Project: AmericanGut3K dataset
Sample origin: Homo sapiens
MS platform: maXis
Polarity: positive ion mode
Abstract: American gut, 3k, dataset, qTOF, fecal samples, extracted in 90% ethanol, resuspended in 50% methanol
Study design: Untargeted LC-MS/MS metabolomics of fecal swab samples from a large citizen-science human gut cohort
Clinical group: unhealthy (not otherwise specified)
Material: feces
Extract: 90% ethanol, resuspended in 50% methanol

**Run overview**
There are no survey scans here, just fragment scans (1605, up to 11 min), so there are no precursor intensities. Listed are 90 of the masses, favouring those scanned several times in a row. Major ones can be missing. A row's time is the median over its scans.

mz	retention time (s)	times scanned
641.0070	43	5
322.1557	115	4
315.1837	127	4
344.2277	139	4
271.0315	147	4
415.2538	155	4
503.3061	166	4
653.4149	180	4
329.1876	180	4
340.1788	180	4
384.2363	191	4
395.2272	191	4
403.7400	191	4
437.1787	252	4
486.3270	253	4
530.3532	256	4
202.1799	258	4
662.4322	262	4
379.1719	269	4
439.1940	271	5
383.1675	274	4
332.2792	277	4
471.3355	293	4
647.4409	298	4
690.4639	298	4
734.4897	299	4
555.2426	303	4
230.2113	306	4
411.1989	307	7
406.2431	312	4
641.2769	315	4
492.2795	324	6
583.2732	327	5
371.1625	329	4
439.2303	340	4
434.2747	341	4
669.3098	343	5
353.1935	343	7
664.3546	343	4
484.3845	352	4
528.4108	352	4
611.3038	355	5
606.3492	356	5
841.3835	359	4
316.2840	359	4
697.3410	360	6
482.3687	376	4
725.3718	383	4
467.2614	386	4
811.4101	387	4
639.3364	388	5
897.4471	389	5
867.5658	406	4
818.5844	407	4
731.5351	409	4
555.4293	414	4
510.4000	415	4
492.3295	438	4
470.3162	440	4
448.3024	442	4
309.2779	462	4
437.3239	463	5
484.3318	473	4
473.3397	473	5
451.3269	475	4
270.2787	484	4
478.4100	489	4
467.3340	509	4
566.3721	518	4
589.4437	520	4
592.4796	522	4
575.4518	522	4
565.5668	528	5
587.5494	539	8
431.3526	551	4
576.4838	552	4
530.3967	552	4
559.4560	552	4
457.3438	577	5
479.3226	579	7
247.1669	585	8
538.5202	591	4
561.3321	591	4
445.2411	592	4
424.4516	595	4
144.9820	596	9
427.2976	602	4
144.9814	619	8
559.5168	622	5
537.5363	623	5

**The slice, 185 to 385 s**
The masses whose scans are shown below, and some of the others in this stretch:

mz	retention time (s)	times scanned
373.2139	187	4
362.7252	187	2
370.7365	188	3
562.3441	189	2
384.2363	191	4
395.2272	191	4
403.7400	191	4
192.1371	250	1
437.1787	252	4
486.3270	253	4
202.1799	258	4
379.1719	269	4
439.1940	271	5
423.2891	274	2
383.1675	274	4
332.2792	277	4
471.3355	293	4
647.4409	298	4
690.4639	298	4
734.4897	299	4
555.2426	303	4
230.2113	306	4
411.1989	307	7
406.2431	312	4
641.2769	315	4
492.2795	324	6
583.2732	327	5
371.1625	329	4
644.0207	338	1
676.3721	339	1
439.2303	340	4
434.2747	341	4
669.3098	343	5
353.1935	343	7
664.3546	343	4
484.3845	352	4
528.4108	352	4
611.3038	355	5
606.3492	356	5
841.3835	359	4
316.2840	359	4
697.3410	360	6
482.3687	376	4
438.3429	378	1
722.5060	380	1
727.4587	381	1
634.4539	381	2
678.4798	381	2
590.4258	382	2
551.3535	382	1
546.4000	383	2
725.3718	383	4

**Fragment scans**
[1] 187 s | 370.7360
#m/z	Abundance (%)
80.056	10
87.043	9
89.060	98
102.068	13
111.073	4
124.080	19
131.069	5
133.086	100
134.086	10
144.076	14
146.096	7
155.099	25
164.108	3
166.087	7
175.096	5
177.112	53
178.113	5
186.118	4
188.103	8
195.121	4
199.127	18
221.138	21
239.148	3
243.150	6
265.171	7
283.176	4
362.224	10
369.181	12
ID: Small ions: 146.096 C10H12N+, 89.060 C4H9O2+, 87.043 C4H7O2+. Often a marker: 89.060 (polyethylene glycol unit); isomers are possible.

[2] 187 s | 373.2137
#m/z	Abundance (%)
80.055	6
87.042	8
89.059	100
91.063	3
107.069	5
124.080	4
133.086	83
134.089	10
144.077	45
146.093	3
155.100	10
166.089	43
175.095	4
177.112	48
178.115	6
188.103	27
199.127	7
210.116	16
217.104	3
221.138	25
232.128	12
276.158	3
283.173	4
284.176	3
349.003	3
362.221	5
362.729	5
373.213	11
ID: Reads as magnesium adduct ion (MgC11H33N4O8+).

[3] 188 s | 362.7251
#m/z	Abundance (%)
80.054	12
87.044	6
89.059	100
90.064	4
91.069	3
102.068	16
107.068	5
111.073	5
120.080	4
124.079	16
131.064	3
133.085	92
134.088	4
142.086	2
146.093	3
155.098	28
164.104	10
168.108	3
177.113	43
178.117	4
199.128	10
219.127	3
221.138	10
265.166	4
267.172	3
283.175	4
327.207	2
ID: Small ions: 89.059 C4H9O2+, 87.044 C4H7O2+. Often a marker: 89.059 (polyethylene glycol unit); isomers are possible.

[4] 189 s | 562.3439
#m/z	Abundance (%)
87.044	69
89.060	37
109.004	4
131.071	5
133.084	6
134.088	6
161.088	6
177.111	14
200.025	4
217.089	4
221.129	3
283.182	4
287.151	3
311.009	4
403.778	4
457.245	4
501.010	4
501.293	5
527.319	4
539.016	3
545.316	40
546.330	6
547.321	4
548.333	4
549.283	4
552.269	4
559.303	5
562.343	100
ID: Ion formula probably C24H52NO13+.
Peaks:
- 87.044 C4H7O2+
- 89.060 C4H9O2+
- 131.071 C6H11O3+
- 545.316 C24H49O13+ (loss of NH3)
- 562.343 C24H52NO13+ precursor

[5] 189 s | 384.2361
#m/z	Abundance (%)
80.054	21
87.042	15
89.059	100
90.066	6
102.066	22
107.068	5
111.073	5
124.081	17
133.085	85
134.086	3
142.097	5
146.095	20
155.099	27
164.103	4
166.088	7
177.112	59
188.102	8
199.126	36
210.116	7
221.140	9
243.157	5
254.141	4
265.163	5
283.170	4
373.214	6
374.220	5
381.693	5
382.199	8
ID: Ion formula probably C20H34NO6+. This scan alone may not settle the call.
Peaks:
- 89.059 C4H9O2+
- 146.095 C10H12N+
- 243.157 C13H23O4+
- 265.163 C12H25O6+

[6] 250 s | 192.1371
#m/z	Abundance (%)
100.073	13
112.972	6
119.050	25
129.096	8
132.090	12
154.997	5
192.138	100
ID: Ion formula probably C12H18NO+. This scan alone may not settle the call.

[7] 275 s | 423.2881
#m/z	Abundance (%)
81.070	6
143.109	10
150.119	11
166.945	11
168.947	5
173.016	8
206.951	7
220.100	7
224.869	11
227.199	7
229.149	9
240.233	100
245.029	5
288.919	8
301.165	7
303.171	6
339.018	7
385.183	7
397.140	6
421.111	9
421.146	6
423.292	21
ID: [M+H]+ of C20H42N2O5S; probably CCCCCCCCCCCC(=O)NCCC[N+](C)(C)CC(O)CS(=O)(=O)[O-] or a near isomer.
Peaks:
- 81.070 C6H9+
- 220.100 C9H18NO3S+
- 227.199 C14H27O2+
- 240.233 C15H30NO+
- 423.292 C20H43N2O5S+ precursor

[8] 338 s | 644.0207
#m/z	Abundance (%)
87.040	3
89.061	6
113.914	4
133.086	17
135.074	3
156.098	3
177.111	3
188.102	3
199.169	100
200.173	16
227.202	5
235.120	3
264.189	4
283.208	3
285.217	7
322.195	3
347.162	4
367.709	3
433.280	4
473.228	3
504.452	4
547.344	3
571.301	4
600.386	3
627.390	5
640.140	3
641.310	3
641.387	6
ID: Small ions: 89.061 C4H9O2+.

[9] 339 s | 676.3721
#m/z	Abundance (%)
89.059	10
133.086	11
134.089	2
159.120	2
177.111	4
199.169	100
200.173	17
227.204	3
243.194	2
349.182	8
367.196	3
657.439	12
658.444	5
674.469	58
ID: Small ions: 89.059 C4H9O2+.

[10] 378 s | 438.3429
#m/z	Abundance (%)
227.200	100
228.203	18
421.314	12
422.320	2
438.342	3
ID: [M+NH4]+ of C22H44O7; probably CCCCCCCCCCCC(=O)OCCOCCOCCOCCOCCO or a near isomer. Likely class: Fatty Acyls.
Peaks:
- 227.200 C14H27O2+
- 421.314 C22H45O7+ (loss of NH3)
- 438.342 C22H48NO7+ precursor

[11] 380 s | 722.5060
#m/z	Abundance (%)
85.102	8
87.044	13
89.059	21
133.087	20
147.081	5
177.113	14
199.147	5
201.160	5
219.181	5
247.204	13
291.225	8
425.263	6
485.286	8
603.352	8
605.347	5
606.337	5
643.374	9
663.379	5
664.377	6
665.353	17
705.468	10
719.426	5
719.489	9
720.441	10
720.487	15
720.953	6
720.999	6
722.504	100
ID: Ion formula C37H72NO12+; adduct and structure open. This scan alone may not settle the call.

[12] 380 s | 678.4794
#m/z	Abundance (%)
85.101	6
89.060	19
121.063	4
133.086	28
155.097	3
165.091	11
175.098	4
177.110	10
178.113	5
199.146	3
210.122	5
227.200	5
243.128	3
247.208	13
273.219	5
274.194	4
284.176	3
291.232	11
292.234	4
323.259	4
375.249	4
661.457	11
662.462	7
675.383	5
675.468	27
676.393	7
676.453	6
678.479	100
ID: Ion C35H68NO11+, likely [M+NH4]+ of C35H64O11; structure open.

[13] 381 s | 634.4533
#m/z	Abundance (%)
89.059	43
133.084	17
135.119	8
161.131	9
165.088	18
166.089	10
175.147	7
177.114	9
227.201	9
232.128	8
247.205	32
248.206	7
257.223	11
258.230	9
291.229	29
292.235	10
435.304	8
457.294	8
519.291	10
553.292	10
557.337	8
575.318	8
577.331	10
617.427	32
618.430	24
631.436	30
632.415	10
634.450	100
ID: Ion formula probably C33H64NO10+.

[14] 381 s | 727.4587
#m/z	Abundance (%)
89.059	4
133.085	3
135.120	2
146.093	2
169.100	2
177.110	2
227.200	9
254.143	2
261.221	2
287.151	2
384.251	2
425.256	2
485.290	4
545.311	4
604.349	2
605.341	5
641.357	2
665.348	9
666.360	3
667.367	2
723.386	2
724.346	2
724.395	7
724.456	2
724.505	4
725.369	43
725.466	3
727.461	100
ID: Ion formula C37H68NaO12+; adduct and structure open. This ion alone may not settle the call.

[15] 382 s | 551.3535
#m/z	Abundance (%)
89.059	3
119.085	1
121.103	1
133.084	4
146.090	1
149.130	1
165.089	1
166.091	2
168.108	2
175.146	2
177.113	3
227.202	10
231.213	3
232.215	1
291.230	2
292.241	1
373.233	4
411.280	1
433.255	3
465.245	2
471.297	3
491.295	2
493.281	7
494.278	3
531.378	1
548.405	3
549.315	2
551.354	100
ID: Ion formula probably C29H52NaO8+. This ion alone may not settle the call.

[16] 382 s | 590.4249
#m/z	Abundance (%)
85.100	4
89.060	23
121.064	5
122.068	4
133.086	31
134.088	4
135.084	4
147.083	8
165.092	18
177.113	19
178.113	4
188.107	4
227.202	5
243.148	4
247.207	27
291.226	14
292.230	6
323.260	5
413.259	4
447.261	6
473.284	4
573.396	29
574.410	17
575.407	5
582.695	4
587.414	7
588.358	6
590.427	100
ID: Ion formula C31H60NO9+; adduct and structure open. This scan alone may not settle the call.

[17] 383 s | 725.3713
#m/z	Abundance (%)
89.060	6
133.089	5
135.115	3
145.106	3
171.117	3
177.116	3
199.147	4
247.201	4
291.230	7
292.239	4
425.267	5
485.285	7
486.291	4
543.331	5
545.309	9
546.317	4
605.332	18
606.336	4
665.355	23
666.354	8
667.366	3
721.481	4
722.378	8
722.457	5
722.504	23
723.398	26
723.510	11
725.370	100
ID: Ion formula probably C35H58NaO14+. This scan alone may not settle the call.
Peaks:
- 89.060 C4H9O2+
- 171.117 C13H15+
- 199.147 C15H19+
- 292.239 C19H32O2+•
- 425.267 C25H38NaO4+
- 485.285 C27H42NaO6+
- 545.309 C29H46NaO8+
- 546.317 C29H47NaO8+•
- 665.355 C35H53O12+
- 666.354 C33H55NaO12+•
- 725.370 C35H58NaO14+ precursor

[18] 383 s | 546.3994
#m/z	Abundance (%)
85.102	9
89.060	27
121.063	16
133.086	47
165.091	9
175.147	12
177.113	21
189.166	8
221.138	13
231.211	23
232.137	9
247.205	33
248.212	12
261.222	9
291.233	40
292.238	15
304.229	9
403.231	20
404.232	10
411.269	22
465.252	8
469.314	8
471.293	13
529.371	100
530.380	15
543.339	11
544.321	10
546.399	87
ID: Ion C29H56NO8+, likely [M+NH4]+ of C29H52O8; structure open.
Candidates for C29H52O8 [M+NH4]+, with the chance of each:
- CCCCCCC(C)(C)c1ccc(OCCOCCOCCOCCOCCOCCOCCO)cc1 21%
- CCCCCCCCCc1ccc(OCCOCCOCCOCCOCCOCCOCCO)cc1 12%
- none of these 67%
Peaks:
- 85.102 C6H13+
- 165.091 C10H13O2+
- 175.147 C13H19+
- 231.211 C17H27+
- 247.205 C17H27O+
- 248.212 C17H28O+•
- 261.222 C18H29O+
- 291.233 C19H31O2+
- 403.231 C20H35O8+
- 469.314 C26H45O7+
- 529.371 C29H53O8+ (loss of NH3)
- 546.399 C29H56NO8+ precursor

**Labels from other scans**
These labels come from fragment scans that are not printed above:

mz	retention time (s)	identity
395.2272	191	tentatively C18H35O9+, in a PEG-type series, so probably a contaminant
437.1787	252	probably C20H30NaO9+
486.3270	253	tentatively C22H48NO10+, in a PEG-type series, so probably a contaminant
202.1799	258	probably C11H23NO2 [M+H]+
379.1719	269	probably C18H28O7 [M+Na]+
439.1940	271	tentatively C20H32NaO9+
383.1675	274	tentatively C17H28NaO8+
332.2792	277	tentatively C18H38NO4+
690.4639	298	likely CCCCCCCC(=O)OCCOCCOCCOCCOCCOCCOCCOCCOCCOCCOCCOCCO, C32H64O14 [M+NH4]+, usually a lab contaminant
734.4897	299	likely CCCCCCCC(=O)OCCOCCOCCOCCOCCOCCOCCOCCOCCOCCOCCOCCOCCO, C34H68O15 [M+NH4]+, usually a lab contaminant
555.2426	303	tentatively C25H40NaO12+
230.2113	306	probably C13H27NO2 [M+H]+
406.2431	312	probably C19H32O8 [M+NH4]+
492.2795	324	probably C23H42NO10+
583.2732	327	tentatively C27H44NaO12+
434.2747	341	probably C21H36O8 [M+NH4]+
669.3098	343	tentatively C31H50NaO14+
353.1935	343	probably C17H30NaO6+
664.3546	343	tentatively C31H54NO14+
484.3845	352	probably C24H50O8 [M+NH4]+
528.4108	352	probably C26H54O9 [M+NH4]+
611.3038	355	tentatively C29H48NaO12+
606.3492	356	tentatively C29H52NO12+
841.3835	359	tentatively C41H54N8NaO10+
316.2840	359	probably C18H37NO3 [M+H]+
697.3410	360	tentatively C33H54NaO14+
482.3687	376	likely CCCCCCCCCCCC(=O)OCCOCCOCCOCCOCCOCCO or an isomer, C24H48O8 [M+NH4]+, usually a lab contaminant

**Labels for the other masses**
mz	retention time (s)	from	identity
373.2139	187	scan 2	probably a magnesium adduct ion, in a PEG-type series, so probably a contaminant
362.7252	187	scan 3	no label
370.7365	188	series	probably a PEG-type polymer or detergent, in a series 44.026 Da apart in neutral mass
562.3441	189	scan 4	tentatively C24H52NO13+
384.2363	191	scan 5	tentatively C20H34NO6+
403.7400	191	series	probably a PEG-type polymer or detergent, in a series 44.026 Da apart in neutral mass
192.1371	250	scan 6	tentatively C12H18NO+
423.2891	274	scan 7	likely CCCCCCCCCCCC(=O)NCCC[N+](C)(C)CC(O)CS(=O)(=O)[O-] or an isomer, C20H42N2O5S [M+H]+, usually a lab contaminant
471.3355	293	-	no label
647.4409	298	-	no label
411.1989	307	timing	probably [M+Na]+ of the molecule that gives 406.2431 (C19H32O8)
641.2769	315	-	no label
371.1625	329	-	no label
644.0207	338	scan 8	no label
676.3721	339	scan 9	no label
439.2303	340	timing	probably [M+Na]+ of the molecule that gives 434.2747 (C21H36O8)
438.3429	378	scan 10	likely CCCCCCCCCCCC(=O)OCCOCCOCCOCCOCCO or an isomer, C22H44O7 [M+NH4]+, usually a lab contaminant
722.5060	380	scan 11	probably C37H72NO12+, in a PEG-type series, so probably a contaminant
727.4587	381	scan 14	probably C37H68NaO12+
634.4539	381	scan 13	tentatively C33H64NO10+, in a PEG-type series, so probably a contaminant
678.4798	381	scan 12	probably C35H64O11 [M+NH4]+, in a PEG-type series, so probably a contaminant
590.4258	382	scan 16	probably C31H60NO9+, in a PEG-type series, so probably a contaminant
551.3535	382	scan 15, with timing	probably [M+Na]+ of the molecule that gives 546.4000 (C29H52O8), in a PEG-type series, so probably a contaminant
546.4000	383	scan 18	probably C29H52O8 [M+NH4]+, in a PEG-type series, so probably a contaminant
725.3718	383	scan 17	tentatively C35H58NaO14+

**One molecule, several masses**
- At 312 s, 2 masses probably come from one molecule, C19H32O8: 406.2431 [M+NH4]+ and 411.1989 [M+Na]+.
- At 341 s, 2 masses probably come from one molecule, C21H36O8: 434.2747 [M+NH4]+ and 439.2303 [M+Na]+.
- At 383 s, 2 masses probably come from one molecule, C29H52O8, in a PEG-type series, so probably a contaminant: 546.4000 [M+NH4]+ and 551.3535 [M+Na]+.